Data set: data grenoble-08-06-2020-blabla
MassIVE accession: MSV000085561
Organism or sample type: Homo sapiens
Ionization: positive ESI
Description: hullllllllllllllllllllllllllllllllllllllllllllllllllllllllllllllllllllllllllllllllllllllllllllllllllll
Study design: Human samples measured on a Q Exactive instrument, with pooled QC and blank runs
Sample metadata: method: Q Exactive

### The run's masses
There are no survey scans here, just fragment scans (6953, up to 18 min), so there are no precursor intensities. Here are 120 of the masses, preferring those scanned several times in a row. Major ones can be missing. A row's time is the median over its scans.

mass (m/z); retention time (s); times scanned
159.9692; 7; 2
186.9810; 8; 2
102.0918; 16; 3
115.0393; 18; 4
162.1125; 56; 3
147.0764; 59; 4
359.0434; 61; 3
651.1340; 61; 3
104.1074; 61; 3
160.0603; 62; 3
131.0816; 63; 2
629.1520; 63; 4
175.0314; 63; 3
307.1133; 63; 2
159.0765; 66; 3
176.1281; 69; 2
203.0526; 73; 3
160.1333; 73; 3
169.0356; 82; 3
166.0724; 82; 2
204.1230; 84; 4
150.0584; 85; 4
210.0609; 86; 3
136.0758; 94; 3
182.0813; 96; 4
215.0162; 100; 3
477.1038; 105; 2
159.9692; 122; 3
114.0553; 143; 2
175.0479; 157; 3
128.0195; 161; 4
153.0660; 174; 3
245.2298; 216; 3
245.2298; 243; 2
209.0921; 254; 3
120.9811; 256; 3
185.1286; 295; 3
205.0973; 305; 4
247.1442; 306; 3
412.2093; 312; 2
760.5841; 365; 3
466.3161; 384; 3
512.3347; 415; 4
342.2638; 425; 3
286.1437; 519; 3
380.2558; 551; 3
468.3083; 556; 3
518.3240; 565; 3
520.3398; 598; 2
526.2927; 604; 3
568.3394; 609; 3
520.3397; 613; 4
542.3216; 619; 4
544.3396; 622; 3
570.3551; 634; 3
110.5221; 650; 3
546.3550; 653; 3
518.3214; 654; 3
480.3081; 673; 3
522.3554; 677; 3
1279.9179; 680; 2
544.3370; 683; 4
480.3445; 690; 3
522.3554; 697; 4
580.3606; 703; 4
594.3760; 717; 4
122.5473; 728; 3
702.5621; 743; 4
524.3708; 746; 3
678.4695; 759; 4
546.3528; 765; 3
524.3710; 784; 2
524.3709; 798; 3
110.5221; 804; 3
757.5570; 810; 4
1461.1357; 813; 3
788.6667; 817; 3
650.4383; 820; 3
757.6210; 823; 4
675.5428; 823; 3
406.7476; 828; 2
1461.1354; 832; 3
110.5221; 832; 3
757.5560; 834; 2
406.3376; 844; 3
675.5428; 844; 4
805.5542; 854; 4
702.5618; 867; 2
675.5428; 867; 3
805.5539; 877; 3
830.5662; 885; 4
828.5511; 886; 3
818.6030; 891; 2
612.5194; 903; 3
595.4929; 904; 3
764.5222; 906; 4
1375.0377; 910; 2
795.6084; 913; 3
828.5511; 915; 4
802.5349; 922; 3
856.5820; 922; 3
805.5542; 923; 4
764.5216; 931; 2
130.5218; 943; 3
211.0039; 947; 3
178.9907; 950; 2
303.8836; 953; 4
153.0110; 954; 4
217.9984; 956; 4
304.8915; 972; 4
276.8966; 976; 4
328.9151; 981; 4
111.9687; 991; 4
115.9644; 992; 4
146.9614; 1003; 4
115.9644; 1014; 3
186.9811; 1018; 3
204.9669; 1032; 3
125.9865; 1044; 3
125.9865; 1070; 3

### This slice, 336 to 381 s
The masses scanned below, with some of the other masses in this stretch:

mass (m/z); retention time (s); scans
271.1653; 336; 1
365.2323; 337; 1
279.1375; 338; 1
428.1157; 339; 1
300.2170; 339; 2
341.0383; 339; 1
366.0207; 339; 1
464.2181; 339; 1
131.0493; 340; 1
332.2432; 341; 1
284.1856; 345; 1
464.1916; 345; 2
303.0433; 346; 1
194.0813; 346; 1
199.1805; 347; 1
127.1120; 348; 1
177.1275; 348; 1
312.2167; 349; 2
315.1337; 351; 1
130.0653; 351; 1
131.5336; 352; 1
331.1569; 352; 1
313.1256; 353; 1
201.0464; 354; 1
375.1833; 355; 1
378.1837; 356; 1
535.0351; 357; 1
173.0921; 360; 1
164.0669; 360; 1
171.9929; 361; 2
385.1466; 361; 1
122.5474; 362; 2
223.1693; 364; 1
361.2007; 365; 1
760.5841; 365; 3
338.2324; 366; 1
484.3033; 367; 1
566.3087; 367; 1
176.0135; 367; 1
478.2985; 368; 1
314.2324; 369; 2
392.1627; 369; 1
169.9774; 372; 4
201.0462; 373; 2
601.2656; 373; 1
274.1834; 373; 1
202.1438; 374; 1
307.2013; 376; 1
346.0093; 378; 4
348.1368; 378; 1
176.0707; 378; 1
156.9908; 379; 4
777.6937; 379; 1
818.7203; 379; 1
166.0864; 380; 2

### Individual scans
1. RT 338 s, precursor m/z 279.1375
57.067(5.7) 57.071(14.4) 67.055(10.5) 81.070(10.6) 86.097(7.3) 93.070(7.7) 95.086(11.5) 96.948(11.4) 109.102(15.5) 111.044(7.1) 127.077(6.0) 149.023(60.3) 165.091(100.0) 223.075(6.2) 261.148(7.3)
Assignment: Best ion formula, uncertain: C19H19O2+. The call may need more than this one scan.
Peak formulas, by exact mass: 165.091 C10H13O2+ (loss of C9H6); 127.077 C7H11O2+ (loss of C12H8); 111.044 C6H7O2+ (loss of C13H12); 109.102 C8H13+ (loss of C11H6O2); 95.086 C7H11+ (loss of C12H8O2); 93.070 C7H9+ (loss of C12H10O2); 81.070 C6H9+ (loss of C13H10O2); 67.055 C5H7+; 57.071 C4H9+

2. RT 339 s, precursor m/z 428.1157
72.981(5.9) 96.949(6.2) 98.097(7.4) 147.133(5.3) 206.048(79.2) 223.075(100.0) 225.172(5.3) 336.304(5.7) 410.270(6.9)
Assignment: Small ions: 98.097 C6H12N+. Tentative formulas, best first: C25H19ClN3O2+, score 0.39. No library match.

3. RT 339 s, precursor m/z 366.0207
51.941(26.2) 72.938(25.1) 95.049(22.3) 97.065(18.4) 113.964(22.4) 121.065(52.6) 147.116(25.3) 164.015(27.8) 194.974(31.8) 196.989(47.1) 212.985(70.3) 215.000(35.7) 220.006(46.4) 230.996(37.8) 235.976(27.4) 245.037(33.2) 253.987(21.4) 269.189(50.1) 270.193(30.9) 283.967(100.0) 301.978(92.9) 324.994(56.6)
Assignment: Small ions: 121.065 C8H9O+, 97.065 C6H9O+, 95.049 C6H7O+. Formula: undetermined. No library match.

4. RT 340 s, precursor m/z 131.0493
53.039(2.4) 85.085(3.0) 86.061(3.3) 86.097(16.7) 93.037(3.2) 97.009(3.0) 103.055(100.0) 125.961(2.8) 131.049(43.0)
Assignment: Mass differences fit CO to 103.055. Small ions: 103.055 C8H7+. Formula: undetermined. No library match.

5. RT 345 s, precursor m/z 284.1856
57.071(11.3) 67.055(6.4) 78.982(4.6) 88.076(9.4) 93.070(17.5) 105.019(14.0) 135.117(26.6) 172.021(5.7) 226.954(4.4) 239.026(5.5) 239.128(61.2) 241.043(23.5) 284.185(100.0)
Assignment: C15H26NO4+; most likely C15H22O4 as [M+NH4]+. No structure assigned.
Peak formulas, by exact mass: 284.185 C15H26NO4+ (precursor); 239.128 C13H19O4+ (loss of C2H7N); 135.117 C10H15+ (loss of C5H11NO4); 105.019 C3H5O4+ (loss of C12H21N); 93.070 C7H9+ (loss of C8H17NO4); 67.055 C5H7+; 57.071 C4H9+

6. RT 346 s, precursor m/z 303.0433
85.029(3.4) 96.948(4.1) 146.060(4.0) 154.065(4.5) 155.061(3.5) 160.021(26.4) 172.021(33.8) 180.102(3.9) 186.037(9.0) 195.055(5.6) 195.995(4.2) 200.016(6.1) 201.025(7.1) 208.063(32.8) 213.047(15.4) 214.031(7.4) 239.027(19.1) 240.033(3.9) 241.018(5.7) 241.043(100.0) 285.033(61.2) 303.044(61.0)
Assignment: C14H11N2O4S+; most likely C14H10N2O4S as [M+H]+. No structure assigned.

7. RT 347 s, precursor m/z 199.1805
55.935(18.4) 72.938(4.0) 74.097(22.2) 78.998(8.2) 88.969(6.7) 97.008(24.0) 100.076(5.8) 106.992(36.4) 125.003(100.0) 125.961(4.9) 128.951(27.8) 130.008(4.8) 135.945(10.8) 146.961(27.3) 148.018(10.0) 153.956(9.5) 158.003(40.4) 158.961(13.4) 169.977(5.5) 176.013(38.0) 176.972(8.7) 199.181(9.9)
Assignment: Best ion formula, uncertain: C11H23N2O+. The call may need more than this one scan. Some main peaks are unassigned, so the spectrum may be mixed.

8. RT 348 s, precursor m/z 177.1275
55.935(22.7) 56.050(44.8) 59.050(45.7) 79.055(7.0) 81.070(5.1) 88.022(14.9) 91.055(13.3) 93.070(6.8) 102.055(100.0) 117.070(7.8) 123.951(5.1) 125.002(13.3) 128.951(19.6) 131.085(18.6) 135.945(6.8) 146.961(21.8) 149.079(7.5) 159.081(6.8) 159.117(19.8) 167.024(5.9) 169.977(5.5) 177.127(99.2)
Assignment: Composition C12H17O+; not identified further. Some main peaks are unassigned, so the spectrum may be mixed.

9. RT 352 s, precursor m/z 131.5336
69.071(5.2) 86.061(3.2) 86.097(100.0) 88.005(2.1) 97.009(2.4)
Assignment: Formula: undetermined. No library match.

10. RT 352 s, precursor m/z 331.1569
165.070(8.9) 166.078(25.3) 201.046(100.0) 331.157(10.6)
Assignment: [M+H]+ of C19H23ClN2O, probably 2-[4-[(4-chlorophenyl)-phenylmethyl]piperazin-1-yl]ethanol, OCCN1CCN(C(c2ccccc2)c2ccc(Cl)cc2)CC1.
Peak formulas, by exact mass: 331.157 C19H24ClN2O+ (precursor); 201.046 C13H10Cl+ (loss of C6H14N2O); 166.078 C13H10+•; 165.070 C13H9+ (loss of C6H15ClN2O)
Chance of each structure for C19H23ClN2O [M+H]+: 73% 2-[4-[(4-chlorophenyl)-phenylmethyl]piperazin-1-yl]ethanol, OCCN1CCN(C(c2ccccc2)c2ccc(Cl)cc2)CC1; 27% none of these

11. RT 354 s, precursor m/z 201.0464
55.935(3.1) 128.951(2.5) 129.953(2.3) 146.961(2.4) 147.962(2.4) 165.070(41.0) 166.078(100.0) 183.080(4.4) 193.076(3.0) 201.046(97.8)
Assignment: Best ion formula, uncertain: C13H10Cl+. The call may need more than this one scan.
Peak formulas, by exact mass: 201.046 C13H10Cl+ (precursor); 166.078 C13H10+•; 165.070 C13H9+ (loss of HCl)
Chance of each structure for C13H11ClO [M+H-H2O]+: 39% 4-Chlorobenzhydrol, OC(c1ccccc1)c1ccc(Cl)cc1; 61% none of these

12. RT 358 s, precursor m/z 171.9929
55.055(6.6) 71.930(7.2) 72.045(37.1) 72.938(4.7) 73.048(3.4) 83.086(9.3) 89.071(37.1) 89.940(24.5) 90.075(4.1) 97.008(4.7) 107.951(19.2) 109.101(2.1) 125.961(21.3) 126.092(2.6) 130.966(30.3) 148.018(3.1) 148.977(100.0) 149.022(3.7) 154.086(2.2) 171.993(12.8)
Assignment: Likely inorganic or metal-containing ion.

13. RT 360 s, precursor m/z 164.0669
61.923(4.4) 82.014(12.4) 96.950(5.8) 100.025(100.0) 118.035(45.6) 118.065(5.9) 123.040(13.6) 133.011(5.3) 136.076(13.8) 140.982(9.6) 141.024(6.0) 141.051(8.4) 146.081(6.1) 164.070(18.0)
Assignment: Likely magnesium adduct ion: MgC6H10N3O+.

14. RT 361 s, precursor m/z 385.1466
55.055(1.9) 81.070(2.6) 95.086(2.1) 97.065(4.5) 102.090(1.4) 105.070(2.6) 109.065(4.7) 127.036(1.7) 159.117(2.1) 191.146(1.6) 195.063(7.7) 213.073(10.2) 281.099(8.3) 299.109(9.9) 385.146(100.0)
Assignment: Tentatively CC(O)CC(=O)OC(C)CC(=O)OC(C)CC(=O)OC(C)CC(=O)O (C16H26O9, [M+Na]+).
Peak formulas, by exact mass: 385.146 C16H26NaO9+ (precursor); 213.073 C8H14NaO5+ (loss of C8H12O4); 195.063 C8H12NaO4+ (loss of C8H14O5); 159.117 C12H15+; 127.036 C4H8NaO3+; 109.065 C7H9O+; 105.070 C8H9+; 97.065 C6H9O+; 95.086 C7H11+; 81.070 C6H9+; 55.055 C4H7+
Chance of each structure for C16H26O9 [M+Na]+: 55% CC(O)CC(=O)OC(C)CC(=O)OC(C)CC(=O)OC(C)CC(=O)O; 45% none of these

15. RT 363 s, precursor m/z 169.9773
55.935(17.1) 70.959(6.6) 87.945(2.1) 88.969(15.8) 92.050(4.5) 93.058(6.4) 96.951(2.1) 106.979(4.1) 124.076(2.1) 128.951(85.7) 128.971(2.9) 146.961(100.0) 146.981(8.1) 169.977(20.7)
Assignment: Likely inorganic or metal-containing ion.

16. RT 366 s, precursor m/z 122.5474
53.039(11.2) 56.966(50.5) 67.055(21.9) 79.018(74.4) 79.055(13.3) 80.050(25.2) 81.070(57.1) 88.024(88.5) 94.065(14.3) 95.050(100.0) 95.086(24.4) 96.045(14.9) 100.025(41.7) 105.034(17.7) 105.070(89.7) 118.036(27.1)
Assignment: Formula: undetermined. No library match.

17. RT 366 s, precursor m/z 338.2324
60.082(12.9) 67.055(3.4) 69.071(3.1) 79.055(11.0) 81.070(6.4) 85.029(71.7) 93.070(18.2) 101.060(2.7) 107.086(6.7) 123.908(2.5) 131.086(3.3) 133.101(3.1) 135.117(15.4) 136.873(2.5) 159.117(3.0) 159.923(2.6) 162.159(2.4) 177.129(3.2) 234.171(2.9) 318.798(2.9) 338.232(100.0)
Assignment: C19H32NO4+; most likely C19H31NO4 as [M+H]+. No structure assigned.
Peak formulas, by exact mass: 338.232 C19H32NO4+ (precursor); 159.117 C12H15+ (loss of C7H17NO4); 135.117 C10H15+; 133.101 C10H13+; 131.086 C10H11+; 107.086 C8H11+; 93.070 C7H9+; 85.029 C4H5O2+; 81.070 C6H9+; 79.055 C6H7+; 69.071 C5H9+; 67.055 C5H7+; 60.082 C3H10N+

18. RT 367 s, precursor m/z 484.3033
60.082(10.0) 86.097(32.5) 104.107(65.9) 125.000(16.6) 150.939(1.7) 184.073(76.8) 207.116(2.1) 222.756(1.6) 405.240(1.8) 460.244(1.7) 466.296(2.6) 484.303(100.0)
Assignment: A weak lead: LPC 14:0;O, C22H46NO8P, [M+H]+.
Peak formulas, by exact mass: 484.303 C22H47NO8P+ (precursor); 184.073 C5H15NO4P+; 125.000 C2H6O4P+; 104.107 C5H14NO+; 86.097 C5H12N+; 60.082 C3H10N+

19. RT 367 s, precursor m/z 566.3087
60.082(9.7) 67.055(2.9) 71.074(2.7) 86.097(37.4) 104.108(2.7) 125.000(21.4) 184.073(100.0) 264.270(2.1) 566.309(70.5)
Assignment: Small ions: 86.097 C5H12N+. Tentative formulas, best first: C26H49NO10P+, score 0.48; C31H45NNaO7+, score 0.47. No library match.

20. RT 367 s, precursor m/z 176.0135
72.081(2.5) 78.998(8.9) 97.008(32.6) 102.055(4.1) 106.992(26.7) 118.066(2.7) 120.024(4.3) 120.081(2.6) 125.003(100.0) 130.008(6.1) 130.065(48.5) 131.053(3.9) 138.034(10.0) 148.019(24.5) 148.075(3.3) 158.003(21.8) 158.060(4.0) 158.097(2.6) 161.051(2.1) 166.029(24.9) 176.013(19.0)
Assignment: Mass differences fit H2O to 158.003, CO to 148.019. Formula: undetermined. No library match.

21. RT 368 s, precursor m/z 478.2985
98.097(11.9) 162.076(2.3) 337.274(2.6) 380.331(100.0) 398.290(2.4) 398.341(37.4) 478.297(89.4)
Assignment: Best ion formula, uncertain: C27H44NO4S+.

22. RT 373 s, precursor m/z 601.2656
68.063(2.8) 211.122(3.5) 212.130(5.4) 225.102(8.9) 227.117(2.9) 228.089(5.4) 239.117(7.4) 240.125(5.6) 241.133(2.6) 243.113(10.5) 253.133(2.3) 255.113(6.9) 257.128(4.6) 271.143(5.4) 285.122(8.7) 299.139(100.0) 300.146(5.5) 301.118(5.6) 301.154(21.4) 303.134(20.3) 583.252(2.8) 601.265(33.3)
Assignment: Composition C33H37N4O7+; not identified further.

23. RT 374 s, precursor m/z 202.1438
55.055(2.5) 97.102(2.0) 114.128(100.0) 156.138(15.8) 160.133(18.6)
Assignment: [M+H]+ of C10H19NO3, probably N-Acetylaminooctanoic acid, CCCCCCC(NC(C)=O)C(=O)O.
Peak formulas, by exact mass: 160.133 C8H18NO2+ (loss of C2H2O); 156.138 C9H18NO+ (loss of CH2O2); 114.128 C7H16N+ (loss of C3H4O3)
Chance of each structure for C10H19NO3 [M+H]+: 73% N-Acetylaminooctanoic acid, CCCCCCC(NC(C)=O)C(=O)O; 27% none of these

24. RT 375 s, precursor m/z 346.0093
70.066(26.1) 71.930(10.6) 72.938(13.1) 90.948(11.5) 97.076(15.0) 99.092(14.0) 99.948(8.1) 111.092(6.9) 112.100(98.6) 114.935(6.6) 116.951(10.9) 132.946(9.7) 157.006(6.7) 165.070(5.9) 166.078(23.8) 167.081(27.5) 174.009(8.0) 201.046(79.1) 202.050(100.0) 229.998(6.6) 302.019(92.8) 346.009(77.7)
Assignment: Small ions: 111.092 C6H11N2+, 99.092 C5H11N2+, 97.076 C5H9N2+, 70.066 C4H8N+. Formula: undetermined. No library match.

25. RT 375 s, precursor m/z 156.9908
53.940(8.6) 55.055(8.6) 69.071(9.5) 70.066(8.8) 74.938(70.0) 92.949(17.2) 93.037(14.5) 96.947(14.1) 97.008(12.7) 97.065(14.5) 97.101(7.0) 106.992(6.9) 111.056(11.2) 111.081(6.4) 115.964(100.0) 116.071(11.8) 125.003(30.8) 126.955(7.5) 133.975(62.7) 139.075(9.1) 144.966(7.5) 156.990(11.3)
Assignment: Likely inorganic or metal-containing ion.

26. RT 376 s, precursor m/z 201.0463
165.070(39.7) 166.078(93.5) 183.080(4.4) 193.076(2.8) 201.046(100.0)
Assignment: Tentatively 4-Chlorobenzhydrol, OC(c1ccccc1)c1ccc(Cl)cc1 (C13H11ClO, [M+H-H2O]+). Likely class: Benzene and substituted derivatives.
Peak formulas, by exact mass: 201.046 C13H10Cl+ (precursor); 166.078 C13H10+•; 165.070 C13H9+ (loss of HCl)
Chance of each structure for C13H11ClO [M+H-H2O]+: 56% 4-Chlorobenzhydrol, OC(c1ccccc1)c1ccc(Cl)cc1; 44% none of these

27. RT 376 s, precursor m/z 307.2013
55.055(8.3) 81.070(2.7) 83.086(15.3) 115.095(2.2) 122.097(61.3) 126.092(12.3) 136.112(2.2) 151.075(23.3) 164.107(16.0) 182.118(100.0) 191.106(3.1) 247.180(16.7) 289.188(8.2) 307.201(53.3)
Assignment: Best ion formula, uncertain: C17H27N2O3+.
Peak formulas, by exact mass: 307.201 C17H27N2O3+ (precursor); 182.118 C10H16NO2+ (loss of C7H11NO); 164.107 C10H14NO+ (loss of C7H13NO2); 151.075 C9H11O2+ (loss of C8H16N2O); 126.092 C7H12NO+ (loss of C10H15NO2); 122.097 C8H12N+ (loss of C9H15NO3); 83.086 C6H11+; 55.055 C4H7+

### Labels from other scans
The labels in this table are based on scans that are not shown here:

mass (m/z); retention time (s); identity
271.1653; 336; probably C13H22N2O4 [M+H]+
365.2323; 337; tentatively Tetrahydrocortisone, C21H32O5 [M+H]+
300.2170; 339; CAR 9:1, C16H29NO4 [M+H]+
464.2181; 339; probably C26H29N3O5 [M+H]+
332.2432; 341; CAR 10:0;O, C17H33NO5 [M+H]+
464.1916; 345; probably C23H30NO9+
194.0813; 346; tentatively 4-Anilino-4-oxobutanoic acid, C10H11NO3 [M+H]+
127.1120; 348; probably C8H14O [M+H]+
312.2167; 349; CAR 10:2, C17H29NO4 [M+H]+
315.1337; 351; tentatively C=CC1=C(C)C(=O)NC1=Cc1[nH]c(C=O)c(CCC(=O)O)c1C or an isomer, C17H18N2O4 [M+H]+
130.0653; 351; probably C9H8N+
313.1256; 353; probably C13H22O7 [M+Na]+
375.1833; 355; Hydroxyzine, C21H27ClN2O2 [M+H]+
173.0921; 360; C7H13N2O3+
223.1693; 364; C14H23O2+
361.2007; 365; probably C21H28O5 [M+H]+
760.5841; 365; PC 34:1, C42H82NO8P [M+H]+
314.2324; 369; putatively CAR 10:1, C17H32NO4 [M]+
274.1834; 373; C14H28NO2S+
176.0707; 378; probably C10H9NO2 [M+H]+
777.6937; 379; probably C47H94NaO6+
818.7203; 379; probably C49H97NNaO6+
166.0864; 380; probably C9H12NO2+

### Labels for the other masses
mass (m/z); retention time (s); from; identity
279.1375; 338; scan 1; tentatively C19H19O2+
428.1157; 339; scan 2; no label
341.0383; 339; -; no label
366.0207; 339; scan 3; no label
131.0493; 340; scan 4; no label
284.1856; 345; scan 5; probably C15H22O4 [M+NH4]+
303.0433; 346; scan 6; probably C14H10N2O4S [M+H]+
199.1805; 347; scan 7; tentatively C11H23N2O+ (the spectrum may be mixed)
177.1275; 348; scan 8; probably C12H17O+ (the spectrum may be mixed)
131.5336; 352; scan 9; no label
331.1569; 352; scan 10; likely 2-[4-[(4-chlorophenyl)-phenylmethyl]piperazin-1-yl]ethanol, C19H23ClN2O [M+H]+
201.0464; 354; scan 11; tentatively C13H10Cl+
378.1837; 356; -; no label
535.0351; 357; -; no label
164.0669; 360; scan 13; probably a magnesium adduct ion
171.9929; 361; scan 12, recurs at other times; probably an inorganic or metal-containing ion (perhaps background, or a peak's tail)
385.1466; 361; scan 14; tentatively CC(O)CC(=O)OC(C)CC(=O)OC(C)CC(=O)OC(C)CC(=O)O, C16H26O9 [M+Na]+
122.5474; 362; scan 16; no label
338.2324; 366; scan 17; probably C19H31NO4 [M+H]+
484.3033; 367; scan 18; tentatively LPC 14:0;O, C22H46NO8P [M+H]+
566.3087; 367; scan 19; no label
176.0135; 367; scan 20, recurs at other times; no label (perhaps background, or a peak's tail)
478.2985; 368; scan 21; tentatively C27H44NO4S+
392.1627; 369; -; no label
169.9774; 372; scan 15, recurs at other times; probably an inorganic or metal-containing ion (perhaps background, or a peak's tail)
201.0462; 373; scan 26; tentatively 4-Chlorobenzhydrol, C13H11ClO [M+H-H2O]+
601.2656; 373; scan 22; probably C33H37N4O7+
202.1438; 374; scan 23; likely N-Acetylaminooctanoic acid, C10H19NO3 [M+H]+
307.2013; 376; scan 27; tentatively C17H27N2O3+
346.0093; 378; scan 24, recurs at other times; no label (perhaps background, or a peak's tail)
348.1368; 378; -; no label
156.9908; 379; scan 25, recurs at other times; probably an inorganic or metal-containing ion (perhaps background, or a peak's tail)